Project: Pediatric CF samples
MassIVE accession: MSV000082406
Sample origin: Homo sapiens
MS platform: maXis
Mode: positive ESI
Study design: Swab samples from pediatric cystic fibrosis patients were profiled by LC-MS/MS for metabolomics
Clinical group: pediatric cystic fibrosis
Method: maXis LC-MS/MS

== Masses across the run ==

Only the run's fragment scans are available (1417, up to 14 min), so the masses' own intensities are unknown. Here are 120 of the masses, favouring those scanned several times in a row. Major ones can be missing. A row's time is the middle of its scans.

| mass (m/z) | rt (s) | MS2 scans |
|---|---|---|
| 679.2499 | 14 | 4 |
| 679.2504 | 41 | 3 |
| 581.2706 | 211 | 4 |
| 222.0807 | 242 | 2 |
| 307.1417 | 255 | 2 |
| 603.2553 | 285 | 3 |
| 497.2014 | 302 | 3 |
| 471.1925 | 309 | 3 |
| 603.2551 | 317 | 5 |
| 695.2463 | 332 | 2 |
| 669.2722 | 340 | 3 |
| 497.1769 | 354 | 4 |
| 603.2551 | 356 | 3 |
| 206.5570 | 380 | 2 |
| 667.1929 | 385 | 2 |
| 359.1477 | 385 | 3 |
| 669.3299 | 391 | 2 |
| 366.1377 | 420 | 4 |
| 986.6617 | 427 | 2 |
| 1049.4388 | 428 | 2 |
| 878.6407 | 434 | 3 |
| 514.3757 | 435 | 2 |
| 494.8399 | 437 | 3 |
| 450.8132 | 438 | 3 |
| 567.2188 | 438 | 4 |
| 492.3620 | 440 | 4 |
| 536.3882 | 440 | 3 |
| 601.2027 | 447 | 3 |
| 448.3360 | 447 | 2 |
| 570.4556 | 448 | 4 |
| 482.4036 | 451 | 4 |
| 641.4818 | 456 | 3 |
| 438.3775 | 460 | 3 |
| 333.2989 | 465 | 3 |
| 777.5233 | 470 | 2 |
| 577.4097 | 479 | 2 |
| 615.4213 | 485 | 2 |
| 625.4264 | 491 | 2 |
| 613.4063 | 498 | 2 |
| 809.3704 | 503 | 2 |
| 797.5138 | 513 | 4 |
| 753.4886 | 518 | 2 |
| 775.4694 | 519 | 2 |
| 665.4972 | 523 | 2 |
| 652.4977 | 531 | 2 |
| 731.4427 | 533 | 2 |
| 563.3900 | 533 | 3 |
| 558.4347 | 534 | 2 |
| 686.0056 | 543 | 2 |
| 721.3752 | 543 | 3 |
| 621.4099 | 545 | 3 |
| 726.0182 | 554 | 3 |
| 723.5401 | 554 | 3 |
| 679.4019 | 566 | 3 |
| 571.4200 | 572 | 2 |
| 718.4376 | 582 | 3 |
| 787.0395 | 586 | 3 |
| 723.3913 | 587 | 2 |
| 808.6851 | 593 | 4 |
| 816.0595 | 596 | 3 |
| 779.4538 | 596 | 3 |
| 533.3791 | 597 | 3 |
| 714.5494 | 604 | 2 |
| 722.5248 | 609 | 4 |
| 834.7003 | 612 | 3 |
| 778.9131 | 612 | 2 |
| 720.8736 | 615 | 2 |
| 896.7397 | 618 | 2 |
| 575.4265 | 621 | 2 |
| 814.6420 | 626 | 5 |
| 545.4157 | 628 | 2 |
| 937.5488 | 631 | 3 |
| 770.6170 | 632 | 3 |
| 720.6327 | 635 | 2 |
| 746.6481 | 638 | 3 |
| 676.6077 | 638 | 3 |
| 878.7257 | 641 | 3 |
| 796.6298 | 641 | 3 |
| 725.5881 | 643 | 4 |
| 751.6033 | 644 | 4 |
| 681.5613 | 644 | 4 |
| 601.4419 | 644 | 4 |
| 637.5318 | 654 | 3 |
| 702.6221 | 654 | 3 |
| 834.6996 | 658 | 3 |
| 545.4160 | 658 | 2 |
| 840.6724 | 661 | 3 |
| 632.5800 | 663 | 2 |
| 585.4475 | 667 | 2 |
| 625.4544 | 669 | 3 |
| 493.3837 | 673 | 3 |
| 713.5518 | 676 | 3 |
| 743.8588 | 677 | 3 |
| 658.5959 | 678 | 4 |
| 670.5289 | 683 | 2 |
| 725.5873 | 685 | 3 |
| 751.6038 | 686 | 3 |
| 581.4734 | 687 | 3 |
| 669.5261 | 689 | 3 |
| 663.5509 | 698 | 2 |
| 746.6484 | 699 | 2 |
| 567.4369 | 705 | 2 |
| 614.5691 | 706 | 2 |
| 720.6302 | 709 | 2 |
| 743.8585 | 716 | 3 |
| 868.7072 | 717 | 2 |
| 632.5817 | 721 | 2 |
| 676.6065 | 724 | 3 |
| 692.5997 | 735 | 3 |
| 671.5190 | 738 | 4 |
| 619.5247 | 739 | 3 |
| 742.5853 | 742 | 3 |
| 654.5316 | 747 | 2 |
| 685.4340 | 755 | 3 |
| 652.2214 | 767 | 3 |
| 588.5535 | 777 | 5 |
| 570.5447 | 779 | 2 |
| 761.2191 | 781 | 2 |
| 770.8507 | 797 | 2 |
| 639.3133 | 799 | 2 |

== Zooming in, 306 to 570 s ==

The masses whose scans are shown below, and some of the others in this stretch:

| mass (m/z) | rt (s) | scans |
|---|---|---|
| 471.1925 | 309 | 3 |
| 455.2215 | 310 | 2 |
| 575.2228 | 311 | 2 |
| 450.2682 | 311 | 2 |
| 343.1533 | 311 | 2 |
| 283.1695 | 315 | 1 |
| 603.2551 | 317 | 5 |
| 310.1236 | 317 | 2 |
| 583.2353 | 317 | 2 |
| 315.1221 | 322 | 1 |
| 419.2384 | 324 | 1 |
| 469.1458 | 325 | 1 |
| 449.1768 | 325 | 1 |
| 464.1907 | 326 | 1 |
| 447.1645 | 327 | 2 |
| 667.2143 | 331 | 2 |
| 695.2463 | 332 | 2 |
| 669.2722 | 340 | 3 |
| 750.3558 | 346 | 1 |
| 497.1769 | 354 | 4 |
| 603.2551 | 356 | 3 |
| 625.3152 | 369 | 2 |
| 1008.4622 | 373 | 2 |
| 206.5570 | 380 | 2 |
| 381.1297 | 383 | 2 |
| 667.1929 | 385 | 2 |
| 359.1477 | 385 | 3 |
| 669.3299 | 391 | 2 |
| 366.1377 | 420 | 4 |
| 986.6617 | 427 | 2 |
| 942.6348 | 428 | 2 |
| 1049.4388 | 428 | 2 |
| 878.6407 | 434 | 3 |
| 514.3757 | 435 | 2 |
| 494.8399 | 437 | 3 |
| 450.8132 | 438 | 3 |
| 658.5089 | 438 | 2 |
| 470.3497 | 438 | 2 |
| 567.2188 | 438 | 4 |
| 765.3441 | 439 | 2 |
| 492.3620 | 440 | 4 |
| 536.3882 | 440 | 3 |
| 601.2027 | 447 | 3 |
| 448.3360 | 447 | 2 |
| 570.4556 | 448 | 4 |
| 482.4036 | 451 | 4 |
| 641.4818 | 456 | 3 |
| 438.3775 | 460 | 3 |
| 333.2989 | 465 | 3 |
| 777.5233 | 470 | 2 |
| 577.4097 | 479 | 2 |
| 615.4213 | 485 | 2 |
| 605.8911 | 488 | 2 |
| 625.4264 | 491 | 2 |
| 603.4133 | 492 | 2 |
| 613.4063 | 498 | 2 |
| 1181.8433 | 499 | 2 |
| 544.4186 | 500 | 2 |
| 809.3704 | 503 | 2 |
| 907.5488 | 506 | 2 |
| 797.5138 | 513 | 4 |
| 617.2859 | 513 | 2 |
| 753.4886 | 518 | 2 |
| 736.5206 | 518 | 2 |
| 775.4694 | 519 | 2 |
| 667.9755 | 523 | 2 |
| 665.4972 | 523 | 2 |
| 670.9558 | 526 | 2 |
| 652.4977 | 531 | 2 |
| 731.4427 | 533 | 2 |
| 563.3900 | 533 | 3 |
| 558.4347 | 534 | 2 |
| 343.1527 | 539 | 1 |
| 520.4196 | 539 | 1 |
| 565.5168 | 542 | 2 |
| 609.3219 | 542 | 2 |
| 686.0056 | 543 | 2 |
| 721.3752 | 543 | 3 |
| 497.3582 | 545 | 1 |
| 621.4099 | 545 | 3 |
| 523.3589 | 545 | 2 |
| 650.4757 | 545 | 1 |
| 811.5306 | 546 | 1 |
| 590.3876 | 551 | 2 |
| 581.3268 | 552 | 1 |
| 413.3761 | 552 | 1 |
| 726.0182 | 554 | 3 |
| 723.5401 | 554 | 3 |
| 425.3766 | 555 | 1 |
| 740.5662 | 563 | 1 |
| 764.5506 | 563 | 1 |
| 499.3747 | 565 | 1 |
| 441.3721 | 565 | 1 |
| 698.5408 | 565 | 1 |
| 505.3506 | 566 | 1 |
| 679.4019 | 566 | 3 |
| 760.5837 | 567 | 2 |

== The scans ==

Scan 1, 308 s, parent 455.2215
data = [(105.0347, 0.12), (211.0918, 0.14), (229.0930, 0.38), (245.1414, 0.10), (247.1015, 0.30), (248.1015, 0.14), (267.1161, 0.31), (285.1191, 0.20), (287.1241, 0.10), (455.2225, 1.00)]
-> Ion formula probably C21H36NaO9+. Another ion of the same compound would help confirm this.

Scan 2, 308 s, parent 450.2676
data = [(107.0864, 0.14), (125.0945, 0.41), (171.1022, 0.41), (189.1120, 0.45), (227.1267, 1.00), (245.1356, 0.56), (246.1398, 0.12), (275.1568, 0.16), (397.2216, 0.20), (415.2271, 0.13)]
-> Ion formula probably C21H40NO9+.

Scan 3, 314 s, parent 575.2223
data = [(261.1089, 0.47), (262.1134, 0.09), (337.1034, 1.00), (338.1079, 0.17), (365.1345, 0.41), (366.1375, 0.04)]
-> C31H36NaO9+; most likely C31H36O9 as [M+Na]+. No structure assigned. Estimated probability 0.79.
Assigned peaks:
- 261.1089: C13H18NaO4+
- 337.1034: C18H18NaO5+
- 365.1345: C20H22NaO5+

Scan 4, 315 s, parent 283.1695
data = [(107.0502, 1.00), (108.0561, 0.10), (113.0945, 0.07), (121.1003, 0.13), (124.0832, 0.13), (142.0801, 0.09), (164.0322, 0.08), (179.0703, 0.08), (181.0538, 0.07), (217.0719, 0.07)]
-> Ion formula C19H23O2+; adduct and structure open. This scan alone may not settle the call.

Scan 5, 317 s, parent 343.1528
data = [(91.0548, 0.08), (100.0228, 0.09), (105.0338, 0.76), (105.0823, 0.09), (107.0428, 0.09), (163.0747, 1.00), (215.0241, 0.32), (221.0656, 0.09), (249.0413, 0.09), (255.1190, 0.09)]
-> Likely Di(propylene glycol) dibenzoate, CC(COCC(C)OC(=O)c1ccccc1)OC(=O)c1ccccc1 or a close isomer (C20H22O5, [M+H]+). Estimated probability 0.74.
Assigned peaks:
- 91.0548: C7H7+
- 105.0338: C7H5O+
- 163.0747: C10H11O2+
Ranked candidates for C20H22O5 [M+H]+:
- Di(propylene glycol) dibenzoate, CC(COCC(C)OC(=O)c1ccccc1)OC(=O)c1ccccc1: 0.31
- 2-(2-benzoyloxypropoxy)propyl benzoate, CC(COC(=O)c1ccccc1)OCC(C)OC(=O)c1ccccc1: 0.21
- 3-(3-benzoyloxypropoxy)propyl benzoate, O=C(OCCCOCCCOC(=O)c1ccccc1)c1ccccc1: 0.10
- not listed: 0.38

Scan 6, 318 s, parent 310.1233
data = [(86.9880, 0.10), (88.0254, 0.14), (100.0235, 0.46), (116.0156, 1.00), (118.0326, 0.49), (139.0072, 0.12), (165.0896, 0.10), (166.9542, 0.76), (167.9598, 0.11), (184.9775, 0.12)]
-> No confident match or formula.

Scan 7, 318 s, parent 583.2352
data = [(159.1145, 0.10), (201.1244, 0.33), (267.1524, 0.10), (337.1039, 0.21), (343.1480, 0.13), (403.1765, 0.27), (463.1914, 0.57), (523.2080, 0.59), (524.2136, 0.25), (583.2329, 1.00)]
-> Ion formula probably C26H40NaO13+. This scan alone may not settle the call.

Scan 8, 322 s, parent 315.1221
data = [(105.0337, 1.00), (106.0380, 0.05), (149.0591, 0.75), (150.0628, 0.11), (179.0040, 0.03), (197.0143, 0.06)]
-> [M+H]+ of C18H18O5; best candidate, uncertain: Diethylene glycol dibenzoate, O=C(OCCOCCOC(=O)c1ccccc1)c1ccccc1. Estimated probability 0.68. Class: Benzene and substituted derivatives. This scan alone may not settle the call.
Assigned peaks:
- 105.0337: C7H5O+
- 149.0591: C9H9O2+
Ranked candidates for C18H18O5 [M+H]+:
- Diethylene glycol dibenzoate, O=C(OCCOCCOC(=O)c1ccccc1)c1ccccc1: 0.68
- not listed: 0.32

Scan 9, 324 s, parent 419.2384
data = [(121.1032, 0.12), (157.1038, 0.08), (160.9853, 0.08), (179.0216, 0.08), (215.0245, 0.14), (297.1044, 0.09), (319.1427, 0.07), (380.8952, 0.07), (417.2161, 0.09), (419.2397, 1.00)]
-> Ion formula probably C22H36NaO6+. Another ion of the same compound would help confirm this.

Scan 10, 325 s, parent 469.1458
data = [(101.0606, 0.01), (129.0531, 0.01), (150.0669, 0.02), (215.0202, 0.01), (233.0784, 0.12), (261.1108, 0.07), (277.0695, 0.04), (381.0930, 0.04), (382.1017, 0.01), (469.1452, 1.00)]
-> Ion formula probably C23H26NaO9+. Estimated probability 0.79.
Assigned peaks:
- 150.0669: C9H10O2+•
- 233.0784: C11H14NaO4+
- 261.1108: C15H17O4+
- 277.0695: C14H13O6+
- 381.0930: C19H18NaO7+ (loss of C4H8O2)
- 469.1452: precursor

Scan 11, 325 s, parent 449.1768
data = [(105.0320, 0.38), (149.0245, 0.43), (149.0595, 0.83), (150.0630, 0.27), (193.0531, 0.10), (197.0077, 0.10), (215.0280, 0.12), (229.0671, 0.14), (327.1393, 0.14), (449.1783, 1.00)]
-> Ion formula probably C21H30NaO9+. This scan alone may not settle the call.

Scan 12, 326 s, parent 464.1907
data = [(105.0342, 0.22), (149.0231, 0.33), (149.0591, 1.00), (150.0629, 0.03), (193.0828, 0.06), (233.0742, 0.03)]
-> C23H30NO9+; most likely C23H26O9 as [M+NH4]+. No structure assigned. Estimated probability 0.90. Class: Benzene and substituted derivatives. This scan alone may not settle the call.
Assigned peaks:
- 149.0231: C8H5O3+
- 149.0591: C9H9O2+
Ranked candidates for C23H26O9 [M+NH4]+:
- O=C(OCCOCCOC(=O)c1ccccc1C(=O)OCCOCCO)c1ccccc1 (in silico): 0.07
- O=C(OCCOCCOCCOCCOC(=O)c1ccccc1C(=O)O)c1ccccc1 (in silico): 0.07
- not listed: 0.86

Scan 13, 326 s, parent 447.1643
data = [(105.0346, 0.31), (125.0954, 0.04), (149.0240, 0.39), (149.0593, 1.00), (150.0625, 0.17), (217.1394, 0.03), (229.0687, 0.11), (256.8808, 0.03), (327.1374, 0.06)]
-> Elutes with scan 12, and the two masses fit one molecule, C23H26O9, as [M+NH4]+ there and [M+H]+ here. The ion is then C23H27O9+.
Assigned peaks:
- 125.0954: C8H13O+
- 149.0593: C9H9O2+

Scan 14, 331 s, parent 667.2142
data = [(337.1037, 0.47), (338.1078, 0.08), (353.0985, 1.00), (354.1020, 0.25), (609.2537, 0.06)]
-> Ranked ion formulas (unconfirmed): C27H45ClNaO13S+ 0.19.

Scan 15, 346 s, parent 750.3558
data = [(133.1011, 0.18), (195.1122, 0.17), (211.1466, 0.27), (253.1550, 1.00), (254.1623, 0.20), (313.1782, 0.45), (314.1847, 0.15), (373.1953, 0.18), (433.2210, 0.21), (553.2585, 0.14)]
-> Ion formula probably C34H56NO17+. Another ion of the same compound would help confirm this. Estimated probability 0.65.
Assigned peaks:
- 133.1011: C10H13+
- 211.1466: C16H19+
- 313.1782: C20H25O3+
- 373.1953: C29H25+
- 433.2210: C24H33O7+

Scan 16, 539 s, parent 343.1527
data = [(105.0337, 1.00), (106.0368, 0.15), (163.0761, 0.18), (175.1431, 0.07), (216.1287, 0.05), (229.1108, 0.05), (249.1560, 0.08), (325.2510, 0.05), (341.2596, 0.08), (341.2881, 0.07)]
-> Likely Di(propylene glycol) dibenzoate, CC(COCC(C)OC(=O)c1ccccc1)OC(=O)c1ccccc1 or a close isomer (C20H22O5, [M+H]+). Estimated probability 0.88. Class: Benzene and substituted derivatives.
Assigned peaks:
- 105.0337: C7H5O+
Ranked candidates for C20H22O5 [M+H]+:
- Di(propylene glycol) dibenzoate, CC(COCC(C)OC(=O)c1ccccc1)OC(=O)c1ccccc1: 0.24
- 2-(2-benzoyloxypropoxy)propyl benzoate, CC(COC(=O)c1ccccc1)OCC(C)OC(=O)c1ccccc1: 0.11
- 3-(3-benzoyloxypropoxy)propyl benzoate, O=C(OCCCOCCCOC(=O)c1ccccc1)c1ccccc1: 0.07
- 2-(1-benzoyloxypropan-2-yloxy)propyl benzoate, CC(COC(=O)c1ccccc1)OC(C)COC(=O)c1ccccc1: 0.06
- not listed: 0.52

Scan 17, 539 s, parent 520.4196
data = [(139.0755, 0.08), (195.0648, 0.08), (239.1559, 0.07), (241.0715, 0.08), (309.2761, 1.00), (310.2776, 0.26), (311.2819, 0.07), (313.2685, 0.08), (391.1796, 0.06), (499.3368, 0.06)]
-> Ion formula C28H58NO7+; adduct and structure open. This scan alone may not settle the call. Much of the strong signal is not assigned to this ion.

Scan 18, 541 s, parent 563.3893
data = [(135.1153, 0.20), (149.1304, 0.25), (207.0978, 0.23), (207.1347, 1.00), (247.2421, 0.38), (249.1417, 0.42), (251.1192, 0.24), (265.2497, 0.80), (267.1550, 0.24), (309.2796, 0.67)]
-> Ion formula probably C33H55O7+. This spectrum alone may not be enough to confirm it. Much of the strong signal is not assigned to this ion.

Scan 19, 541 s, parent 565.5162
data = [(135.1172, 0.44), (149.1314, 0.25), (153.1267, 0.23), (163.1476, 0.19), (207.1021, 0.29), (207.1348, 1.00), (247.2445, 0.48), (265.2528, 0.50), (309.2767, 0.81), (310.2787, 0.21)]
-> Ion formula C36H69O4+; adduct and structure open.

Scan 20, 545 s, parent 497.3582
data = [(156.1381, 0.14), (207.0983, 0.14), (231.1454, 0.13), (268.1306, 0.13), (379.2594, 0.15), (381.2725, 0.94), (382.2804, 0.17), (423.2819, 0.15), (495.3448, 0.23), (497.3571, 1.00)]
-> Ion formula probably C30H50NaO4+. This scan alone may not settle the call.

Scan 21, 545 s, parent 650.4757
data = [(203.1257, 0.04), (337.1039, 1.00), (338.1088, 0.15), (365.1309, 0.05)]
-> Ion formula probably C34H69NO8P+. This scan alone may not settle the call. Estimated probability 0.76.
Assigned peaks:
- 337.1039: C13H22O8P+

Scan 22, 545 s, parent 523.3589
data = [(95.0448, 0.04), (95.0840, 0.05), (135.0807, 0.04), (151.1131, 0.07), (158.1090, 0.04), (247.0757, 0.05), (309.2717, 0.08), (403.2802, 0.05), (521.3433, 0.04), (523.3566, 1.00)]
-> Ion formula probably C28H52NaO7+. This scan alone may not settle the call.

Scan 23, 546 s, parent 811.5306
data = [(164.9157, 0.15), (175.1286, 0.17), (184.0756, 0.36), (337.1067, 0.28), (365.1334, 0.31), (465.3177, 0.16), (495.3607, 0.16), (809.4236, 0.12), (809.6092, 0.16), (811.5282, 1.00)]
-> Unassigned.

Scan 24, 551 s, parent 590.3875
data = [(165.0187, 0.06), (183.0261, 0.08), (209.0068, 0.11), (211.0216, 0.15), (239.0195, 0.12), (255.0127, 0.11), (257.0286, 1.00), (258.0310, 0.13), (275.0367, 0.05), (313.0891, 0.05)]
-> Ion formula probably C30H56NO10+. Estimated probability 0.69.
Assigned peaks:
- 165.0187: C8H5O4+
- 209.0068: C9H5O6+
- 255.0127: C10H7O8+
- 257.0286: C10H9O8+

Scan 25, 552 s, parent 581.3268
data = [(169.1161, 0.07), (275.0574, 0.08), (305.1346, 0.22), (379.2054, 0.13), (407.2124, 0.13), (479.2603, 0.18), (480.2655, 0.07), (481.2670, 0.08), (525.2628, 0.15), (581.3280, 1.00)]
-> Precursor loses C4H8 to 525.2628.

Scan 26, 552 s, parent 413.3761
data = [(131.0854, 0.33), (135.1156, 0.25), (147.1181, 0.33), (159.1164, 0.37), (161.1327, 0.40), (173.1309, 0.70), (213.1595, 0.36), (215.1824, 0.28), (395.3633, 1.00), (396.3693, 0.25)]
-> Ion formula C29H49O+; adduct and structure open. This scan alone may not settle the call.

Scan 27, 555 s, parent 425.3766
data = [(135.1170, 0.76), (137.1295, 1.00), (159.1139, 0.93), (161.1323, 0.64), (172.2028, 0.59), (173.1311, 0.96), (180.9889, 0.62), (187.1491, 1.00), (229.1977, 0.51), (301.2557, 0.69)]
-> Ion formula probably C30H49O+.

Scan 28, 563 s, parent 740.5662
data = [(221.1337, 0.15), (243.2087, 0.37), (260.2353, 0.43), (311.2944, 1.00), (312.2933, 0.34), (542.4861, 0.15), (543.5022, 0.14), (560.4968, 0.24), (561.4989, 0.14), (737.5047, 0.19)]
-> Ion formula probably C42H78NO9+. This scan alone may not settle the call. Estimated probability 0.76.
Assigned peaks:
- 260.2353: C18H30N+
- 311.2944: C20H39O2+
- 543.5022: C36H65NO2+•
- 561.4989: C40H65O+

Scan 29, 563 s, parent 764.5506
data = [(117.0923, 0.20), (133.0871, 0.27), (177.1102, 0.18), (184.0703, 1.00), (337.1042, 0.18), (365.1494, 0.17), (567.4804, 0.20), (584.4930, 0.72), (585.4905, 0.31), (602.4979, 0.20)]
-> Precursor loses C6H10O5 to 602.4979.

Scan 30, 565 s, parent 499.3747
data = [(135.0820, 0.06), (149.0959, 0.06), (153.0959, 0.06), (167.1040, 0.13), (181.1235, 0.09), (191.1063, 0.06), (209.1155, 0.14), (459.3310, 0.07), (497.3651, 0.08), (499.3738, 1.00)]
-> Ion formula probably C30H52NaO4+. This scan alone may not settle the call.

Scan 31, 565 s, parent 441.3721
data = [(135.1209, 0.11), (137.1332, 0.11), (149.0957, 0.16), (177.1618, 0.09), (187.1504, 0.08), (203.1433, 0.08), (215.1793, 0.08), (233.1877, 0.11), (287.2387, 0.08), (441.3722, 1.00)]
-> Ion formula C30H49O2+; adduct and structure open.

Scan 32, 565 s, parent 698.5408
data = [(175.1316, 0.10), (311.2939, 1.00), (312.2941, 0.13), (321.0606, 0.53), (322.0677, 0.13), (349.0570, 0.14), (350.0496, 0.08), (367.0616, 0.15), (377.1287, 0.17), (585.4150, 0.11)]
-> Ion formula probably C36H76NO11+.

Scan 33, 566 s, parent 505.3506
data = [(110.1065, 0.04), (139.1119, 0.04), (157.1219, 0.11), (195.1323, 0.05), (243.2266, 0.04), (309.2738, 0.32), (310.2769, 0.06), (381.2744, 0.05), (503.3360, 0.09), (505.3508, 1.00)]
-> Ion formula probably C28H50NaO6+. This scan alone may not settle the call.

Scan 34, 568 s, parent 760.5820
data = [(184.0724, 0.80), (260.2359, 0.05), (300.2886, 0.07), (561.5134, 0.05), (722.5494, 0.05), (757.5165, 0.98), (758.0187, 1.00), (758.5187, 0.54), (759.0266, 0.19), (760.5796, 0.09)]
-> Ion formula C42H83NO8P+; adduct and structure open. Much of the strong signal is not assigned to this ion.

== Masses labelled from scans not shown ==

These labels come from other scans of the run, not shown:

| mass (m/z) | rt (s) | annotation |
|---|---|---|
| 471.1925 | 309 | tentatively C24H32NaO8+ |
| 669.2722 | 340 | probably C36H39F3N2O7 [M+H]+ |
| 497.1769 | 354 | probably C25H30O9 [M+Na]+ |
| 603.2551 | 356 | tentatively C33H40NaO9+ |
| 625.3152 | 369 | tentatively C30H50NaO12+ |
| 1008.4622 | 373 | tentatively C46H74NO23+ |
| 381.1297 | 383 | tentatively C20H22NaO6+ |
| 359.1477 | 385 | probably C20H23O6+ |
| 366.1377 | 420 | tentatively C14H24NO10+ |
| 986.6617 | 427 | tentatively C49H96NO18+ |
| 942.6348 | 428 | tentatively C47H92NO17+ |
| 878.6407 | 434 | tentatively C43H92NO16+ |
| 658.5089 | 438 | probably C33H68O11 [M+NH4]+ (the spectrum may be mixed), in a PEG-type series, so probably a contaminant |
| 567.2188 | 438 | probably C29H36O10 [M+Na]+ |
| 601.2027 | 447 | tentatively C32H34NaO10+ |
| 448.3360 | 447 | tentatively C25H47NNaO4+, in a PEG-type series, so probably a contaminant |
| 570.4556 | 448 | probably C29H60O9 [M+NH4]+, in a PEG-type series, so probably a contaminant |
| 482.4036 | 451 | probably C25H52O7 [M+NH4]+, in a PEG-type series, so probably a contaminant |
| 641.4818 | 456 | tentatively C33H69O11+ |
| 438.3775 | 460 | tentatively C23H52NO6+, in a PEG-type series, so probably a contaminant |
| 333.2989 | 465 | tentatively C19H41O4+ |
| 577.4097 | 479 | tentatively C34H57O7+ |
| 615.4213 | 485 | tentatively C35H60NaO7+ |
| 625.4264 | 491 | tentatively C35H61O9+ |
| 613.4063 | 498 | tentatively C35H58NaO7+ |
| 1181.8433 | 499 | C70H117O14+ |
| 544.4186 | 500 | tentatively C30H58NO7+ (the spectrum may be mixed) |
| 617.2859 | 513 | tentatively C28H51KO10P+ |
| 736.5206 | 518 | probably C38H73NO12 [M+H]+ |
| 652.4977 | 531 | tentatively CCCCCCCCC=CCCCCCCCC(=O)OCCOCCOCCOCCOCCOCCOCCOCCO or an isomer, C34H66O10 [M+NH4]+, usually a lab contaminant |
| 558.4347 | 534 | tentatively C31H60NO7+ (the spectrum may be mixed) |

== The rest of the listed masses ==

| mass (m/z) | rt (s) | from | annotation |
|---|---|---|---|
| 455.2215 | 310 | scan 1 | tentatively C21H36NaO9+ |
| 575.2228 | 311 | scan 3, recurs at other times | probably C31H36O9 [M+Na]+ (perhaps background, or a peak's tail) |
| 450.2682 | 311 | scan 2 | tentatively C21H40NO9+ |
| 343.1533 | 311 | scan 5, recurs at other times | likely Di(propylene glycol) dibenzoate or an isomer, C20H22O5 [M+H]+, usually a lab contaminant (perhaps background, or a peak's tail) |
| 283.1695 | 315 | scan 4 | probably C19H23O2+ |
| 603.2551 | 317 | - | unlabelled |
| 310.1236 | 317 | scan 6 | unlabelled |
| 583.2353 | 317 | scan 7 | tentatively C26H40NaO13+ |
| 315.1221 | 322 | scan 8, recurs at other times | tentatively Diethylene glycol dibenzoate, C18H18O5 [M+H]+, usually a lab contaminant (perhaps background, or a peak's tail) |
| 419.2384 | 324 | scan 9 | tentatively C22H36NaO6+ |
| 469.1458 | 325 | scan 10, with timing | probably [M+Na]+ of the molecule that gives 464.1907 (C23H26O9) |
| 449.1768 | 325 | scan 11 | tentatively C21H30NaO9+ |
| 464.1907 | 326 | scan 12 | probably C23H26O9 [M+NH4]+ |
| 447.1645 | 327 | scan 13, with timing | probably [M+H]+ of the molecule that gives 464.1907 (C23H26O9) |
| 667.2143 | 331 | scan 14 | unlabelled |
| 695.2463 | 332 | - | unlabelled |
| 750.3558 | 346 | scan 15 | tentatively C34H56NO17+ |
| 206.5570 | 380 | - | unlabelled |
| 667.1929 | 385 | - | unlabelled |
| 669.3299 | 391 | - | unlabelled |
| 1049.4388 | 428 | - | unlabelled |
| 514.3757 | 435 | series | likely an ethoxylated polymer, in a series with steps of C2H4O |
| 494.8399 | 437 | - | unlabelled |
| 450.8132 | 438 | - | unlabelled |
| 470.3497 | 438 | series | likely an ethoxylated polymer, in a series with steps of C2H4O |
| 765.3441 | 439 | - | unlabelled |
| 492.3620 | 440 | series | likely an ethoxylated polymer, in a series with steps of C2H4O |
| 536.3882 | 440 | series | likely an ethoxylated polymer, in a series with steps of C2H4O |
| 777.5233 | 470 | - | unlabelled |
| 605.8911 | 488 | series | likely an ethoxylated polymer, in a series with steps of C2H4O |
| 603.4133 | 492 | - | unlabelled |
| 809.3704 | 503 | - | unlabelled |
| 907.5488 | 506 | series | likely an ethoxylated polymer, in a series with steps of C2H4O |
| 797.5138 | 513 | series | likely an ethoxylated polymer, in a series with steps of C2H4O |
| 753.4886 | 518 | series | likely an ethoxylated polymer, in a series with steps of C2H4O |
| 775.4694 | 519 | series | likely an ethoxylated polymer, in a series with steps of C2H4O |
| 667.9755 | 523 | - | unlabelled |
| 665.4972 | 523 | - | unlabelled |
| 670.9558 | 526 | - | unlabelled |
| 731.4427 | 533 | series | likely an ethoxylated polymer, in a series with steps of C2H4O |
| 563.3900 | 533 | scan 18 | tentatively C33H55O7+ (the spectrum may be mixed) |
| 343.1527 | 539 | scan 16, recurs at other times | likely Di(propylene glycol) dibenzoate or an isomer, C20H22O5 [M+H]+, usually a lab contaminant (perhaps background, or a peak's tail) |
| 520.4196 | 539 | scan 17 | probably C28H58NO7+ (the spectrum may be mixed) |
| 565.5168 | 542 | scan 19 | probably C36H69O4+ |
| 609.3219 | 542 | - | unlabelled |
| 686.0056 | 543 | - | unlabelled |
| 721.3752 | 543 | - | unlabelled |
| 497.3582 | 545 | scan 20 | tentatively C30H50NaO4+ |
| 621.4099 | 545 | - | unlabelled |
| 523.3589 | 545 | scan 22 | tentatively C28H52NaO7+ |
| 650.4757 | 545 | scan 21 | tentatively C34H69NO8P+ |
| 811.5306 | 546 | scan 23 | unlabelled |
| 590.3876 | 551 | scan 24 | tentatively C30H56NO10+ |
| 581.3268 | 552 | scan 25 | unlabelled |
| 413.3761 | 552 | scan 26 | probably C29H49O+ |
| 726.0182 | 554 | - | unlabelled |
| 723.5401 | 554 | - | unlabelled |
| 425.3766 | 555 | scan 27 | tentatively C30H49O+ |
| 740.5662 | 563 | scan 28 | tentatively C42H78NO9+ |
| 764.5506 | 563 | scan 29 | unlabelled |
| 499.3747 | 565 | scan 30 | tentatively C30H52NaO4+ |
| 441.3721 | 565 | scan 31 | probably C30H49O2+ |
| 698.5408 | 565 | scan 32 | tentatively C36H76NO11+ |
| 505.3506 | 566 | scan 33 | tentatively C28H50NaO6+ |
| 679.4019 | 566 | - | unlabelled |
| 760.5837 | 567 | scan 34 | probably C42H83NO8P+ (the spectrum may be mixed) |

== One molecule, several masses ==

- At 326 s, 3 masses probably come from one molecule, C23H26O9: 464.1907 [M+NH4]+, 447.1645 [M+H]+ and 469.1458 [M+Na]+.